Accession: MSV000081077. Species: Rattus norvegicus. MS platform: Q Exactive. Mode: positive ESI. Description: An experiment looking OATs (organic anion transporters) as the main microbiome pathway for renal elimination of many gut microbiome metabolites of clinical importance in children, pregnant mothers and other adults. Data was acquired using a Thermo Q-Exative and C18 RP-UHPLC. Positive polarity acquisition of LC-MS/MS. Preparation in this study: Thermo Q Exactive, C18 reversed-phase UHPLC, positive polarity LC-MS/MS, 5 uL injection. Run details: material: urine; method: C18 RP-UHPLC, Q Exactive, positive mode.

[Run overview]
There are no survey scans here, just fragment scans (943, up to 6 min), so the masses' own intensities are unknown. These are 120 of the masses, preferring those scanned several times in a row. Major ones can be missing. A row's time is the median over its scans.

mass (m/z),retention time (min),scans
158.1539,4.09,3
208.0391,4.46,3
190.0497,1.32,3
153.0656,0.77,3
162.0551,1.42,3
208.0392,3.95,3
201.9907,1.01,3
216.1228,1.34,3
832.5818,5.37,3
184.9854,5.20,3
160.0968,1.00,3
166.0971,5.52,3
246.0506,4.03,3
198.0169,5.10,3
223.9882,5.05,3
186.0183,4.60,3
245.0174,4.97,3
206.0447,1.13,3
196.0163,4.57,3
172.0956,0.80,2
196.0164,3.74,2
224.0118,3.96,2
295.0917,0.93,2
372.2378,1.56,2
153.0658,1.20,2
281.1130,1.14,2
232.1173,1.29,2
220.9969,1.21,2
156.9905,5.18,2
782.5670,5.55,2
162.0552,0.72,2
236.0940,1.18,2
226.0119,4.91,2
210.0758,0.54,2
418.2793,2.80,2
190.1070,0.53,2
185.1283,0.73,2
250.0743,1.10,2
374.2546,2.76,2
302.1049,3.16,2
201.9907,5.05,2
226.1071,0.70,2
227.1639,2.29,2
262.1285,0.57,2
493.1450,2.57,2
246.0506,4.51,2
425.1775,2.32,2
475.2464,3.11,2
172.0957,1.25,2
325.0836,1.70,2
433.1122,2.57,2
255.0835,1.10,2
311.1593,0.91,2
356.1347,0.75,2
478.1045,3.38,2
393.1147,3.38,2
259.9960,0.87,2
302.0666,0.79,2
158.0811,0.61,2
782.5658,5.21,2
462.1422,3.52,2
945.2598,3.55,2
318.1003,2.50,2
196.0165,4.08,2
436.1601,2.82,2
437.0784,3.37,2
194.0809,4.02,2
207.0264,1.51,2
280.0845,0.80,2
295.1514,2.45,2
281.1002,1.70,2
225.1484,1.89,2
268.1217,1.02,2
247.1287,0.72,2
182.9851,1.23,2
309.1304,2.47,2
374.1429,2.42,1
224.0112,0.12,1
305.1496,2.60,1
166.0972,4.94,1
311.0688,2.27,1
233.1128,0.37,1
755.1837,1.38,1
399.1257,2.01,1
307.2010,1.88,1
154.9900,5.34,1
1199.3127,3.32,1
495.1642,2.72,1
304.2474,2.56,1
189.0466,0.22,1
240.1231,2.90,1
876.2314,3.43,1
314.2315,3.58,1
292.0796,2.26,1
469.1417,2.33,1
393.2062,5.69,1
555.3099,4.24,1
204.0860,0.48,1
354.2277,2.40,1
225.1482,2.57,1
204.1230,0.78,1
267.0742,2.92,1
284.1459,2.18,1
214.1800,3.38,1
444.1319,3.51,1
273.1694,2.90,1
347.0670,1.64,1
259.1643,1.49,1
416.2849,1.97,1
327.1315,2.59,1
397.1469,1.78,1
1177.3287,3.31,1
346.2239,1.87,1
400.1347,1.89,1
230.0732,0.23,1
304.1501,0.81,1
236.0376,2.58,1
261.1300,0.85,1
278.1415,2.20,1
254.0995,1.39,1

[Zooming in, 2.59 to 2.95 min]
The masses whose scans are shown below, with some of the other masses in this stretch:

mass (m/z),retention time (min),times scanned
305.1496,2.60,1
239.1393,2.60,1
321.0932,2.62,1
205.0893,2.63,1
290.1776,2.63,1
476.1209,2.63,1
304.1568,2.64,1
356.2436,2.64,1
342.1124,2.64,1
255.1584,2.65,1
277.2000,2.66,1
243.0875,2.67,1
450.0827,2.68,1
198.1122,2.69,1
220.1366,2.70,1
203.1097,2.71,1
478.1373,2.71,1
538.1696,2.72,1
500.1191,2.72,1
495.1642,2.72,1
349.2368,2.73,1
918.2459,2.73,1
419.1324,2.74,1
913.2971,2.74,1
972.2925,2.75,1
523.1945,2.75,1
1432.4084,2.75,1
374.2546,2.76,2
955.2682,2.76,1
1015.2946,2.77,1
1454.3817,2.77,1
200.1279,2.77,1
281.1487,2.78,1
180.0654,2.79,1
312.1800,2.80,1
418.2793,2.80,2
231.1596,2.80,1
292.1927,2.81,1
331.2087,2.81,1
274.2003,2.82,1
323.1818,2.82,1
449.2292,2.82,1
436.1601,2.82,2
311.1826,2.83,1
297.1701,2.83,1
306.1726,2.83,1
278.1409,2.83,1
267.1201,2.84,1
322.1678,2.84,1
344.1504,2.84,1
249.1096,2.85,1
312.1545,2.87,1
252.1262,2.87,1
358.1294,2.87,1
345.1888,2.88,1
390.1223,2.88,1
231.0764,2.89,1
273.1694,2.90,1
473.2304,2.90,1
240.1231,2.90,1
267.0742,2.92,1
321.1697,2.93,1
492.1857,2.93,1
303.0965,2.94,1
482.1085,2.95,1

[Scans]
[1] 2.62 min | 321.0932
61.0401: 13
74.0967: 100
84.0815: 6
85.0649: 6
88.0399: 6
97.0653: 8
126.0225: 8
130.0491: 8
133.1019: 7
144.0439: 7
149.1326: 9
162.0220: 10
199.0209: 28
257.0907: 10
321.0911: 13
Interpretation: Best ion formula, uncertain: C14H18NaO7+. Another ion of the same compound would help confirm this. Some main peaks are unassigned, so the spectrum may be mixed.

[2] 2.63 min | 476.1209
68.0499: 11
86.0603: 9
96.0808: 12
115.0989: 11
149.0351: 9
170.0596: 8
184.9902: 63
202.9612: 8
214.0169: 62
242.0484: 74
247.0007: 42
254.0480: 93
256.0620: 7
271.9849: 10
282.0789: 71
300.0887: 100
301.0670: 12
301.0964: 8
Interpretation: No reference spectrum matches. No confident formula. Losses from the precursor: C6H8O6 to 300.0887. Small ions: 96.0808 C6H10N+, 86.0603 C4H8NO+, 68.0499 C4H6N+.

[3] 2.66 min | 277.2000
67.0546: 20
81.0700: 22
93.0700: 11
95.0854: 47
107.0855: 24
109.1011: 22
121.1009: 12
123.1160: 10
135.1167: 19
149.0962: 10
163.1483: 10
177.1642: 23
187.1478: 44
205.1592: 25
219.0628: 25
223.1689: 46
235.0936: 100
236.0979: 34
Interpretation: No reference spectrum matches. No confident formula. Losses from the precursor: 3 H2O to 223.1689. Small ions: 163.1483 C12H19+, 135.1167 C10H15+, 121.1009 C9H13+, 109.1011 C8H13+, 107.0855 C8H11+, 95.0854 C7H11+, 93.0700 C7H9+, 81.0700 C6H9+, 67.0546 C5H7+.

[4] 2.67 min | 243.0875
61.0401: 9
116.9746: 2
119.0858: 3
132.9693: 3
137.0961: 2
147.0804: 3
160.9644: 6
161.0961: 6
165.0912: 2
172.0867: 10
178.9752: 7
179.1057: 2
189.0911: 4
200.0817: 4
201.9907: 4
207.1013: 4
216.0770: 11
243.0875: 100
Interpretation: [M+H]+ of C12H10N4O2; best candidate, uncertain: lumichrome, Cc1cc2nc3[nH]c(=O)[nH]c(=O)c3nc2cc1C.

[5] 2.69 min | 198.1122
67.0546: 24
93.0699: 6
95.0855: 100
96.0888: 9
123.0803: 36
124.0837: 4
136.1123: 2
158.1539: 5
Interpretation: Ion formula C10H16NO3+; adduct and structure open. Class: Carboxylic acids and derivatives.
Peak assignments: 67.0546 C5H7+; 93.0699 C7H9+; 95.0855 C7H11+; 123.0803 C8H11O+ (C2H5NO2 lost)

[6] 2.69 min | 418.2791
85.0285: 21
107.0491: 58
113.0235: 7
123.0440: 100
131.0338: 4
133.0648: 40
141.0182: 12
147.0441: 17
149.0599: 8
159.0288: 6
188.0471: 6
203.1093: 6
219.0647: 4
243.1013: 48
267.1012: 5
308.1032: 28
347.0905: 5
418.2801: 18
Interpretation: Best ion formula, uncertain: C21H40NO7+. Class: Fatty Acyls. This scan alone may not settle the call.
Peak assignments: 85.0285 C4H5O2+; 107.0491 C7H7O+; 113.0235 C5H5O3+; 123.0440 C7H7O2+; 131.0338 C5H7O4+; 133.0648 C9H9O+; 141.0182 C6H5O4+; 147.0441 C9H7O2+; 149.0599 C9H9O2+; 159.0288 C6H7O5+; 219.0647 C12H11O4+; 418.2801 C21H40NO7+ precursor

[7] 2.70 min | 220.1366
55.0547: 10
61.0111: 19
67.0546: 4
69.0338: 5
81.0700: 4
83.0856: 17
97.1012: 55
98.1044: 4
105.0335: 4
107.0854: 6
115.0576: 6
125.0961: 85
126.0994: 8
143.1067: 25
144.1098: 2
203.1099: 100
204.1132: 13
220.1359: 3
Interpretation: Ion formula C10H22NO2S+; adduct and structure open. Class: Lactones.
Peak assignments: 55.0547 C4H7+; 61.0111 C2H5S+; 69.0338 C4H5O+; 83.0856 C6H11+; 97.1012 C7H13+; 107.0854 C8H11+; 115.0576 C6H11S+; 125.0961 C8H13O+; 143.1067 C8H15O2+ (C2H7NS lost); 203.1099 C10H19O2S+ (NH3 lost); 220.1359 C10H22NO2S+ precursor

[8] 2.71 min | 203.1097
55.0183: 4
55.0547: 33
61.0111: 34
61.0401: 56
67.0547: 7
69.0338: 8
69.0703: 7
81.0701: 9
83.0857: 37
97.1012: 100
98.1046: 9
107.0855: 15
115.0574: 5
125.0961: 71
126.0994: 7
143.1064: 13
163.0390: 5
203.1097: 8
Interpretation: Ion formula C10H19O2S+; adduct and structure open.
Peak assignments: 55.0183 C3H3O+; 55.0547 C4H7+; 61.0111 C2H5S+; 67.0547 C5H7+; 69.0338 C4H5O+; 69.0703 C5H9+; 81.0701 C6H9+; 83.0857 C6H11+; 97.1012 C7H13+; 107.0855 C8H11+; 115.0574 C6H11S+ (C4H8O2 lost); 125.0961 C8H13O+ (C2H6OS lost); 143.1064 C8H15O2+ (C2H4S lost); 203.1097 C10H19O2S+ precursor

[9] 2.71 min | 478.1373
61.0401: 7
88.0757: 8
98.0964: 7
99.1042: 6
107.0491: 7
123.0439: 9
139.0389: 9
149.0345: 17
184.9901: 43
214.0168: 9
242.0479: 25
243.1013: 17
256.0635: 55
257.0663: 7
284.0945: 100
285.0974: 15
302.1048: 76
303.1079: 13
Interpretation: C19H28NO11S+; most likely C19H27NO11S as [M+H]+. No structure assigned. Class: Organooxygen compounds.
Structure candidates for C19H27NO11S [M+H]+, most likely first: 0.20 CCCN(CCCOC1OC(C(=O)O)C(O)C(O)C1O)S(=O)(=O)c1ccc(C(=O)O)cc1 (in silico); 0.03 CCCN(CCCO)S(=O)(=O)c1ccc(C(=O)OC2OC(C(=O)O)C(O)C(O)C2O)cc1 (in silico); 0.77 something else
Peak assignments: 88.0757 C4H10NO+; 98.0964 C6H12N+; 107.0491 C7H7O+; 123.0439 C7H7O2+; 139.0389 C7H7O3+; 184.9901 C7H5O4S+; 214.0168 C8H8NO4S+; 242.0479 C10H12NO4S+; 243.1013 C15H15O3+; 256.0635 C11H14NO4S+; 284.0945 C13H18NO4S+; 302.1048 C13H20NO5S+

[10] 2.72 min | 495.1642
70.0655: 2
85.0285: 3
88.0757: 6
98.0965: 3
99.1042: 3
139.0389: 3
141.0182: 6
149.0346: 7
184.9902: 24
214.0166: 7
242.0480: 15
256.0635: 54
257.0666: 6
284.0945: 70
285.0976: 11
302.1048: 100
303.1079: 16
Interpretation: Appears at about the same time as scan 9, and together they fit one molecule, C19H27NO11S, as [M+H]+ there and [M+NH4]+ here. So this ion is probably C19H31N2O11S+.
Structure candidates for C19H27NO11S [M+NH4]+, most likely first: 0.18 CCCN(CCCOC1OC(C(=O)O)C(O)C(O)C1O)S(=O)(=O)c1ccc(C(=O)O)cc1 (in silico); 0.82 something else
Peak assignments: 88.0757 C4H10NO+; 141.0182 C6H5O4+; 149.0346 C7H5N2O2+; 184.9902 C7H5O4S+; 214.0166 C8H8NO4S+; 242.0480 C10H12NO4S+; 256.0635 C11H14NO4S+; 284.0945 C13H18NO4S+; 302.1048 C13H20NO5S+

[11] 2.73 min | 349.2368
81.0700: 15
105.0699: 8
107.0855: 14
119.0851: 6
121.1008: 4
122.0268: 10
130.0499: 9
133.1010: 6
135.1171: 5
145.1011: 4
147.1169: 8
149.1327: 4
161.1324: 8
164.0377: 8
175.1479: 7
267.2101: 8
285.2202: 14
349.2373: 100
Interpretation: [M+H]+ of C21H32O4, probably Alfadolone, CC12CC(=O)C3C(CCC4CC(O)CCC43C)C1CCC2C(=O)CO.
Structure candidates for C21H32O4 [M+H]+, most likely first: 0.74 Alfadolone, CC12CC(=O)C3C(CCC4CC(O)CCC43C)C1CCC2C(=O)CO; 0.26 something else
Peak assignments: 81.0700 C6H9+; 105.0699 C8H9+; 107.0855 C8H11+; 119.0851 C9H11+; 121.1008 C9H13+; 133.1010 C10H13+; 135.1171 C10H15+; 145.1011 C11H13+; 147.1169 C11H15+; 149.1327 C11H17+; 161.1324 C12H17+; 175.1479 C13H19+; 267.2101 C20H27+; 285.2202 C20H29O+ (CH2O2 + H2O lost); 349.2373 C21H33O4+ precursor

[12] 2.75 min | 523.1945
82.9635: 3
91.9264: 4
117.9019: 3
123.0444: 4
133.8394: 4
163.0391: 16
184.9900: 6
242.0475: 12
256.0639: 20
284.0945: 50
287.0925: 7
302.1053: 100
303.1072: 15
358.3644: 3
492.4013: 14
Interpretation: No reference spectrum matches. Ranked ion formulas (unconfirmed): C21H35N2O11S+ 0.56. Assuming C21H35N2O11S+: fragments: 302.1053 C13H20NO5S+, 287.0925 C16H15O5+, 284.0945 C13H18NO4S+, 256.0639 C11H14NO4S+, 242.0475 C10H12NO4S+, 184.9900 C7H5O4S+, 163.0391 C9H7O3+.

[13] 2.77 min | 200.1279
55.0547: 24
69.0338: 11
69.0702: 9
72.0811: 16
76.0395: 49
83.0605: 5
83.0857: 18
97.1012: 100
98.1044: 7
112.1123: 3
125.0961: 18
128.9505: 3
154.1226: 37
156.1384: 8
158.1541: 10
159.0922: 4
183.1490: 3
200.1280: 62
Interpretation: Level 3: related to *N=CC(=O)O with * = one 8:1 acyl chain, with +H2 (+2.0157 Da). So [M+H]+ of C10H17NO3. The formula is firmer than the structure.
Peak assignments: 55.0547 C4H7+; 69.0702 C5H9+; 76.0395 C2H6NO2+; 83.0857 C6H11+; 97.1012 C7H13+; 125.0961 C8H13O+ (C2H5NO2 lost); 154.1226 C9H16NO+ (CH2O2 lost); 200.1280 C10H18NO3+ precursor

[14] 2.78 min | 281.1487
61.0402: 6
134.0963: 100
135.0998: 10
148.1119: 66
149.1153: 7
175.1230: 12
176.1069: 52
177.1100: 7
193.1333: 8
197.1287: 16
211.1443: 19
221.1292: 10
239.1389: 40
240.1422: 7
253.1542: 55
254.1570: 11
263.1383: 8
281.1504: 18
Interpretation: C14H21N2O4+; most likely C14H20N2O4 as [M+H]+. No structure assigned. Class: Carboxylic acids and derivatives.
Structure candidates for C14H20N2O4 [M+H]+, most likely first: 0.14 CC(=O)NC(CCCCn1c(C)ccc1C=O)C(=O)O (in silico); 0.09 CC(=O)NC1C=CC(CCC(NC(C)=O)C(=O)O)C=C1; 0.04 CC(=O)NC(CCCCn1cccc1C(C)=O)C(=O)O (in silico); 0.73 something else
Peak assignments: 134.0963 C9H12N+; 148.1119 C10H14N+; 175.1230 C11H15N2+; 176.1069 C11H14NO+; 193.1333 C11H17N2O+ (C3H4O3 lost); 197.1287 C10H17N2O2+ (C4H4O2 lost); 211.1443 C11H19N2O2+ (C3H2O2 lost); 221.1292 C12H17N2O2+ (C2H4O2 lost); 239.1389 C12H19N2O3+ (C2H2O lost); 253.1542 C13H21N2O3+ (CO lost); 263.1383 C14H19N2O3+ (H2O lost); 281.1504 C14H21N2O4+ precursor

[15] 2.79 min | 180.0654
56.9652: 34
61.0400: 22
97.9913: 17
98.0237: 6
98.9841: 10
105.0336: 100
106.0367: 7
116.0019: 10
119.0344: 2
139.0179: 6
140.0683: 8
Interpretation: Ion formula C9H10NO3+; adduct and structure open. Class: Benzene and substituted derivatives.
Peak assignments: 98.0237 C4H4NO2+ (C5H6O lost); 105.0336 C7H5O+ (C2H5NO2 lost)

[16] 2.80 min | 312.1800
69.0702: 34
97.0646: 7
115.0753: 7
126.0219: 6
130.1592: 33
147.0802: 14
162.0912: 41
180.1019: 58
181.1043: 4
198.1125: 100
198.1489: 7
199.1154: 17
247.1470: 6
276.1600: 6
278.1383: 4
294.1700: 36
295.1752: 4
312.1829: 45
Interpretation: Formula C16H25NO5 ([M+H]+), rings plus double bonds: 5. No structure assigned.
Peak assignments: 69.0702 C5H9+; 97.0646 C6H9O+; 115.0753 C6H11O2+; 130.1592 C8H20N+; 147.0802 C10H11O+; 162.0912 C10H12NO+; 180.1019 C10H14NO2+; 198.1125 C10H16NO3+; 198.1489 C11H20NO2+; 276.1600 C16H22NO3+ (2 H2O lost); 278.1383 C15H20NO4+; 294.1700 C16H24NO4+ (H2O lost); 312.1829 C16H26NO5+ precursor

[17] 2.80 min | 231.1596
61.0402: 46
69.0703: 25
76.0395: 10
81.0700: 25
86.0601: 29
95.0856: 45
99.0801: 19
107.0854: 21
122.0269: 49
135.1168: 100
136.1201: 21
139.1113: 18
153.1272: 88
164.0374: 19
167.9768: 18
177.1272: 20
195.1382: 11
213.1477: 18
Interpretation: Ion formula C12H23O4+; adduct and structure open.
Peak assignments: 69.0703 C5H9+; 81.0700 C6H9+; 95.0856 C7H11+; 99.0801 C6H11O+; 107.0854 C8H11+; 135.1168 C10H15+; 139.1113 C9H15O+ (C3H8O3 lost); 153.1272 C10H17O+ (C2H6O3 lost); 177.1272 C12H17O+ (3 H2O lost); 195.1382 C12H19O2+ (2 H2O lost); 213.1477 C12H21O3+ (H2O lost)

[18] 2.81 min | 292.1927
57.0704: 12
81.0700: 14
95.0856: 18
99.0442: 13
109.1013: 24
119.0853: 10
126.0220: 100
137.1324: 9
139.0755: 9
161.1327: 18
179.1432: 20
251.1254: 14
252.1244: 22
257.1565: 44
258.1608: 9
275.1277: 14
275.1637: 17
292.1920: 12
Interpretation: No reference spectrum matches. Ranked ion formulas (unconfirmed): C14H30NO3S+ 0.27. Losses from the precursor: H2O + NH3 to 257.1565. Small ions: 161.1327 C12H17+, 109.1013 C8H13+, 99.0442 C5H7O2+, 95.0856 C7H11+, 81.0700 C6H9+, 57.0704 C4H9+.

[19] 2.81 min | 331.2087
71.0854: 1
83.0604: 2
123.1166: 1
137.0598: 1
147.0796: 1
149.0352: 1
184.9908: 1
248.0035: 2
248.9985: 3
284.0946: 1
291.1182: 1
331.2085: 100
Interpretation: Ion formula C15H32NaO6+; adduct and structure open. Another ion of the same compound would help confirm this.

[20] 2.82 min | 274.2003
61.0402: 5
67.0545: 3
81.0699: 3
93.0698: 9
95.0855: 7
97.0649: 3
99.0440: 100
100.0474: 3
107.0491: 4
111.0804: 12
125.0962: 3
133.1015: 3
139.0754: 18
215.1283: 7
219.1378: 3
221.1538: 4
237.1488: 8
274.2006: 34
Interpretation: Best ion formula, uncertain: C14H28NO4+.
Peak assignments: 93.0698 C7H9+; 95.0855 C7H11+; 99.0440 C5H7O2+; 111.0804 C7H11O+; 139.0754 C8H11O2+; 215.1283 C11H19O4+ (C3H9N lost); 274.2006 C14H28NO4+ precursor

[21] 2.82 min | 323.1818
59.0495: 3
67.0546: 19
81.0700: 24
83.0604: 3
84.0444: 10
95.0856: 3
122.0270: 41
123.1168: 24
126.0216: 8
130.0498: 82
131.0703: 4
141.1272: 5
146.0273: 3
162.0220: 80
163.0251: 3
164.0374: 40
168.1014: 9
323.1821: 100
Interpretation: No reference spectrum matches. No confident formula. Small ions: 141.1272 C9H17O+, 130.0498 C5H8NO3+, 123.1168 C9H15+, 84.0444 C4H6NO+, 81.0700 C6H9+, 67.0546 C5H7+.

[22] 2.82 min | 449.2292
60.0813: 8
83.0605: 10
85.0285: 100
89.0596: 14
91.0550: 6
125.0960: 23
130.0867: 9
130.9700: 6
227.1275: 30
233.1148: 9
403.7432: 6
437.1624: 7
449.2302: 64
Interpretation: C20H37N2O7S+; most likely C20H36N2O7S as [M+H]+. No structure assigned.
Structure candidates for C20H36N2O7S [M+H]+, most likely first: 0.11 CCCCCC(CC(=O)OC(CC(=O)[O-])C[N+](C)(C)C)SCC(NC(C)=O)C(=O)O (in silico); 0.89 something else
Peak assignments: 60.0813 C3H10N+; 83.0605 C4H7N2+; 85.0285 C4H5O2+; 89.0596 C4H9O2+; 91.0550 C7H7+; 125.0960 C8H13O+; 130.0867 C6H12NO2+; 227.1275 C12H19O4+; 449.2302 C20H37N2O7S+ precursor

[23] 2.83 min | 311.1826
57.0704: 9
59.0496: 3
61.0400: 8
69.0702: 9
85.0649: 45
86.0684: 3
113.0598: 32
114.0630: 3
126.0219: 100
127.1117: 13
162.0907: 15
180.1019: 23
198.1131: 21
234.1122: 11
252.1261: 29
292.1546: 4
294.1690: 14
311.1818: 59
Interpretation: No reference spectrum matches. No confident formula. Small ions: 127.1117 C8H15O+, 113.0598 C6H9O2+, 85.0649 C5H9O+, 69.0702 C5H9+, 57.0704 C4H9+.

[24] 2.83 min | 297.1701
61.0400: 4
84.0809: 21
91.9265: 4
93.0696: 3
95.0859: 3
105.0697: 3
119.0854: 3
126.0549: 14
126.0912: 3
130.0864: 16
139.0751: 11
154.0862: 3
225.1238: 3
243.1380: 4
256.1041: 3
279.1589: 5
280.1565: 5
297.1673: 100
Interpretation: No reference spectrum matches. No confident formula. Losses from the precursor: H2O to 279.1589, 3 H2O to 243.1380. Small ions: 130.0864 C6H12NO2+, 126.0912 C7H12NO+, 119.0854 C9H11+, 105.0697 C8H9+, 95.0859 C7H11+, 93.0696 C7H9+, 84.0809 C5H10N+.

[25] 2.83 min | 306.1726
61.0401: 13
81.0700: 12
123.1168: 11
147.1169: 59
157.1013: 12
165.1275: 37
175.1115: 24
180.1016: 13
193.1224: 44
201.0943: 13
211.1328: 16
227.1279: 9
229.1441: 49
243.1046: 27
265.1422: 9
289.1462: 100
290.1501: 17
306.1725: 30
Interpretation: Level 4: C14H28NO4S+.
Peak assignments: 81.0700 C6H9+; 123.1168 C9H15+; 147.1169 C11H15+; 157.1013 C12H13+; 165.1275 C11H17O+; 175.1115 C12H15O+; 193.1224 C12H17O2+; 201.0943 C10H17O2S+; 211.1328 C12H19O3+; 227.1279 C12H19O4+; 229.1441 C12H21O4+ (C2H7NS lost); 243.1046 C12H19O3S+; 289.1462 C14H25O4S+ (NH3 lost); 306.1725 C14H28NO4S+ precursor

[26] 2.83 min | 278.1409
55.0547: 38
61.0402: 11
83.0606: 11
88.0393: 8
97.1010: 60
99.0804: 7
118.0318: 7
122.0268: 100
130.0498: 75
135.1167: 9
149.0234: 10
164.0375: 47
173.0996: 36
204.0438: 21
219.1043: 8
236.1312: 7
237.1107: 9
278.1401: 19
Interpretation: C12H24NO4S+; most likely C12H23NO4S as [M+H]+. No structure assigned. Class: Carboxylic acids and derivatives.
Peak assignments: 55.0547 C4H7+; 88.0393 C3H6NO2+; 97.1010 C7H13+; 99.0804 C6H11O+; 118.0318 C4H8NOS+; 122.0268 C3H8NO2S+; 130.0498 C5H8NO3+; 135.1167 C10H15+; 164.0375 C5H10NO3S+; 173.0996 C9H17OS+; 219.1043 C10H19O3S+ (C2H5NO lost); 236.1312 C10H22NO3S+ (C2H2O lost); 278.1401 C12H24NO4S+ precursor

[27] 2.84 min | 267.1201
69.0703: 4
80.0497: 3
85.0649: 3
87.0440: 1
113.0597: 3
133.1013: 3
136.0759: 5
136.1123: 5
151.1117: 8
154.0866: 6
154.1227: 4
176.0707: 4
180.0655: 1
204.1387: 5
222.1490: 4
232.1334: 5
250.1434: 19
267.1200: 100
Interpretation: Best ion formula, uncertain: C12H20NaO5+. Another ion of the same compound would help confirm this.

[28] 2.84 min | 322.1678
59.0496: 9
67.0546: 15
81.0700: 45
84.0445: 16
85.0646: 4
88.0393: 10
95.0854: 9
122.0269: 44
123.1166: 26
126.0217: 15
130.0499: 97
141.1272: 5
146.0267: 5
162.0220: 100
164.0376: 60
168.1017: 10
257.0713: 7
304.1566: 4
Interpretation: Best ion formula, uncertain: C14H28NO5S+.
Peak assignments: 59.0496 C3H7O+; 67.0546 C5H7+; 81.0700 C6H9+; 84.0445 C4H6NO+; 85.0646 C5H9O+; 88.0393 C3H6NO2+; 95.0854 C7H11+; 122.0269 C3H8NO2S+; 123.1166 C9H15+; 126.0217 C2H8NO3S+; 130.0499 C5H8NO3+; 141.1272 C9H17O+; 146.0267 C5H8NO2S+; 162.0220 C5H8NO3S+; 164.0376 C5H10NO3S+; 168.1017 C9H14NO2+; 304.1566 C14H26NO4S+ (H2O lost)

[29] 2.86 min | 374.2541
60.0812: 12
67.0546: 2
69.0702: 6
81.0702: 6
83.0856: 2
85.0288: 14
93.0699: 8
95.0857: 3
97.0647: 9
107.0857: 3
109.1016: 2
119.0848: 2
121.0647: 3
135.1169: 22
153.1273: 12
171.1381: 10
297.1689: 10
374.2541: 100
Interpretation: acylcarnitine; CAR 12:1;O2; C19H35NO6; [M+H]+.
Peak assignments: 60.0812 C3H10N+; 67.0546 C5H7+; 69.0702 C5H9+; 81.0702 C6H9+; 83.0856 C6H11+; 85.0288 C4H5O2+; 93.0699 C7H9+; 95.0857 C7H11+; 97.0647 C6H9O+; 107.0857 C8H11+; 109.1016 C8H13+; 119.0848 C9H11+; 121.0647 C8H9O+; 135.1169 C10H15+; 153.1273 C10H17O+; 171.1381 C10H19O2+; 297.1689 C16H25O5+; 374.2541 C19H36NO6+ precursor

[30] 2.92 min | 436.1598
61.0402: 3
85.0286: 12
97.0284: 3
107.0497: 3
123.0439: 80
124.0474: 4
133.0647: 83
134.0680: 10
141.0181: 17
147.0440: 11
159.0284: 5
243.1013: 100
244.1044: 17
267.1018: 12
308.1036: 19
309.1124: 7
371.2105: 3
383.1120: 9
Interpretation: C21H26NO9+; most likely C21H22O9 as [M+NH4]+. No structure assigned. Class: Isoflavonoids.
Structure candidates for C21H22O9 [M+NH4]+, most likely first: 0.27 Equol 7-O-glucuronide, O=C(O)C1OC(Oc2ccc3c(c2)OCC(c2ccc(O)cc2)C3)C(O)C(O)C1O; 0.09 Equol 4'-O-glucuronide, O=C(O)C1OC(Oc2ccc(C3COc4cc(O)ccc4C3)cc2)C(O)C(O)C1O; 0.64 something else
Peak assignments: 85.0286 C4H5O2+; 123.0439 C7H7O2+; 133.0647 C9H9O+; 141.0181 C6H5O4+; 147.0440 C9H7O2+; 159.0284 C6H7O5+; 243.1013 C15H15O3+; 267.1018 C17H15O3+; 308.1036 C19H16O4+•; 309.1124 C19H17O4+; 383.1120 C21H19O7+ (2 H2O + NH3 lost)

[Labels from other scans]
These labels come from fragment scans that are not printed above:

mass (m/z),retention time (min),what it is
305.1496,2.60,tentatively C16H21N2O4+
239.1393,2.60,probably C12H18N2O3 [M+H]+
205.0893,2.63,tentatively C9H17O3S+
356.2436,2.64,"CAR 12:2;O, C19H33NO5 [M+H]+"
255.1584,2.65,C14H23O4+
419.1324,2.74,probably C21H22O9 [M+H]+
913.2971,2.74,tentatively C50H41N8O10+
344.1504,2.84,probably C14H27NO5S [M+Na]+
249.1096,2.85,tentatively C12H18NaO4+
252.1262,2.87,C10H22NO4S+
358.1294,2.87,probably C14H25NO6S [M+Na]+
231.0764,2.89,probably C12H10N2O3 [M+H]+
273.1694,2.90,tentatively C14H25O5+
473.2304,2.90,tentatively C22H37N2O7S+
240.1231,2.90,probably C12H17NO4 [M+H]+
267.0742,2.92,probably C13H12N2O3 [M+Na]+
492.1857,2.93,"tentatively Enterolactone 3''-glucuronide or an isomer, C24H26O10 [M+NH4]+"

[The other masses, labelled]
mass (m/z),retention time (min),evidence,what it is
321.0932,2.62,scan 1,tentatively C14H18NaO7+ (the spectrum may be mixed)
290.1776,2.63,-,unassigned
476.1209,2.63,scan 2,unassigned
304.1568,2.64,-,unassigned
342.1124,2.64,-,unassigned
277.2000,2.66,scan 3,unassigned
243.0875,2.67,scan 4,"tentatively lumichrome, C12H10N4O2 [M+H]+"
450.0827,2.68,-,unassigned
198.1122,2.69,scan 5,C10H16NO3+
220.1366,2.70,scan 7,C10H22NO2S+
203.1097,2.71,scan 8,C10H19O2S+
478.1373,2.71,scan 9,probably C19H27NO11S [M+H]+
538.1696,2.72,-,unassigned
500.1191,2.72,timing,probably [M+Na]+ of the molecule that gives 478.1373 (C19H27NO11S)
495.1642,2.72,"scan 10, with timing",probably [M+NH4]+ of the molecule that gives 478.1373 (C19H27NO11S)
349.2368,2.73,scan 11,"likely Alfadolone, C21H32O4 [M+H]+"
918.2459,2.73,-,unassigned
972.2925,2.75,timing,probably [2M+NH4]+ of the molecule that gives 478.1373 (C19H27NO11S)
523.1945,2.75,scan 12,unassigned
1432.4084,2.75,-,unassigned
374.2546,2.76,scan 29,"CAR 12:1;O2, C19H35NO6 [M+H]+"
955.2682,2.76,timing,probably [2M+H]+ of the molecule that gives 478.1373 (C19H27NO11S)
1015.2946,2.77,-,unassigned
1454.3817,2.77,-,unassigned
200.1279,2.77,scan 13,probably C10H17NO3 [M+H]+
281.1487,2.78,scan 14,probably C14H20N2O4 [M+H]+
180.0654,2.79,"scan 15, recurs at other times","C9H10NO3+ (perhaps background, or a peak's tail)"
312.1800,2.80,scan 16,probably C16H25NO5 [M+H]+
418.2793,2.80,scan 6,tentatively C21H40NO7+
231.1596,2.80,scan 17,C12H23O4+
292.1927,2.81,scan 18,unassigned
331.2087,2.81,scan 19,probably C15H32NaO6+
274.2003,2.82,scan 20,tentatively C14H28NO4+
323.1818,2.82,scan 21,unassigned
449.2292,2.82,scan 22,probably C20H36N2O7S [M+H]+
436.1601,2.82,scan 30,probably C21H22O9 [M+NH4]+
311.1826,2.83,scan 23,unassigned
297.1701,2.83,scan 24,unassigned
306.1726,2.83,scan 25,C14H28NO4S+
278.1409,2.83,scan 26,probably C12H23NO4S [M+H]+
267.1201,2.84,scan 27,tentatively C12H20NaO5+
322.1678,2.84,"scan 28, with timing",probably [M+H]+ of the molecule that gives 344.1504 (C14H27NO5S)
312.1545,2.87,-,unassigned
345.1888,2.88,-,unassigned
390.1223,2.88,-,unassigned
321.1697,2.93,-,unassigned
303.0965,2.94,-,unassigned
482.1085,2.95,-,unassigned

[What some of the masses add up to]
- At 2.71 min, 5 masses probably come from one molecule, C19H27NO11S: 478.1373 [M+H]+, 500.1191 [M+Na]+, 495.1642 [M+NH4]+, 955.2682 [2M+H]+ and 972.2925 [2M+NH4]+.
- At 2.84 min, 2 masses probably come from one molecule, C14H27NO5S: 344.1504 [M+Na]+ and 322.1678 [M+H]+.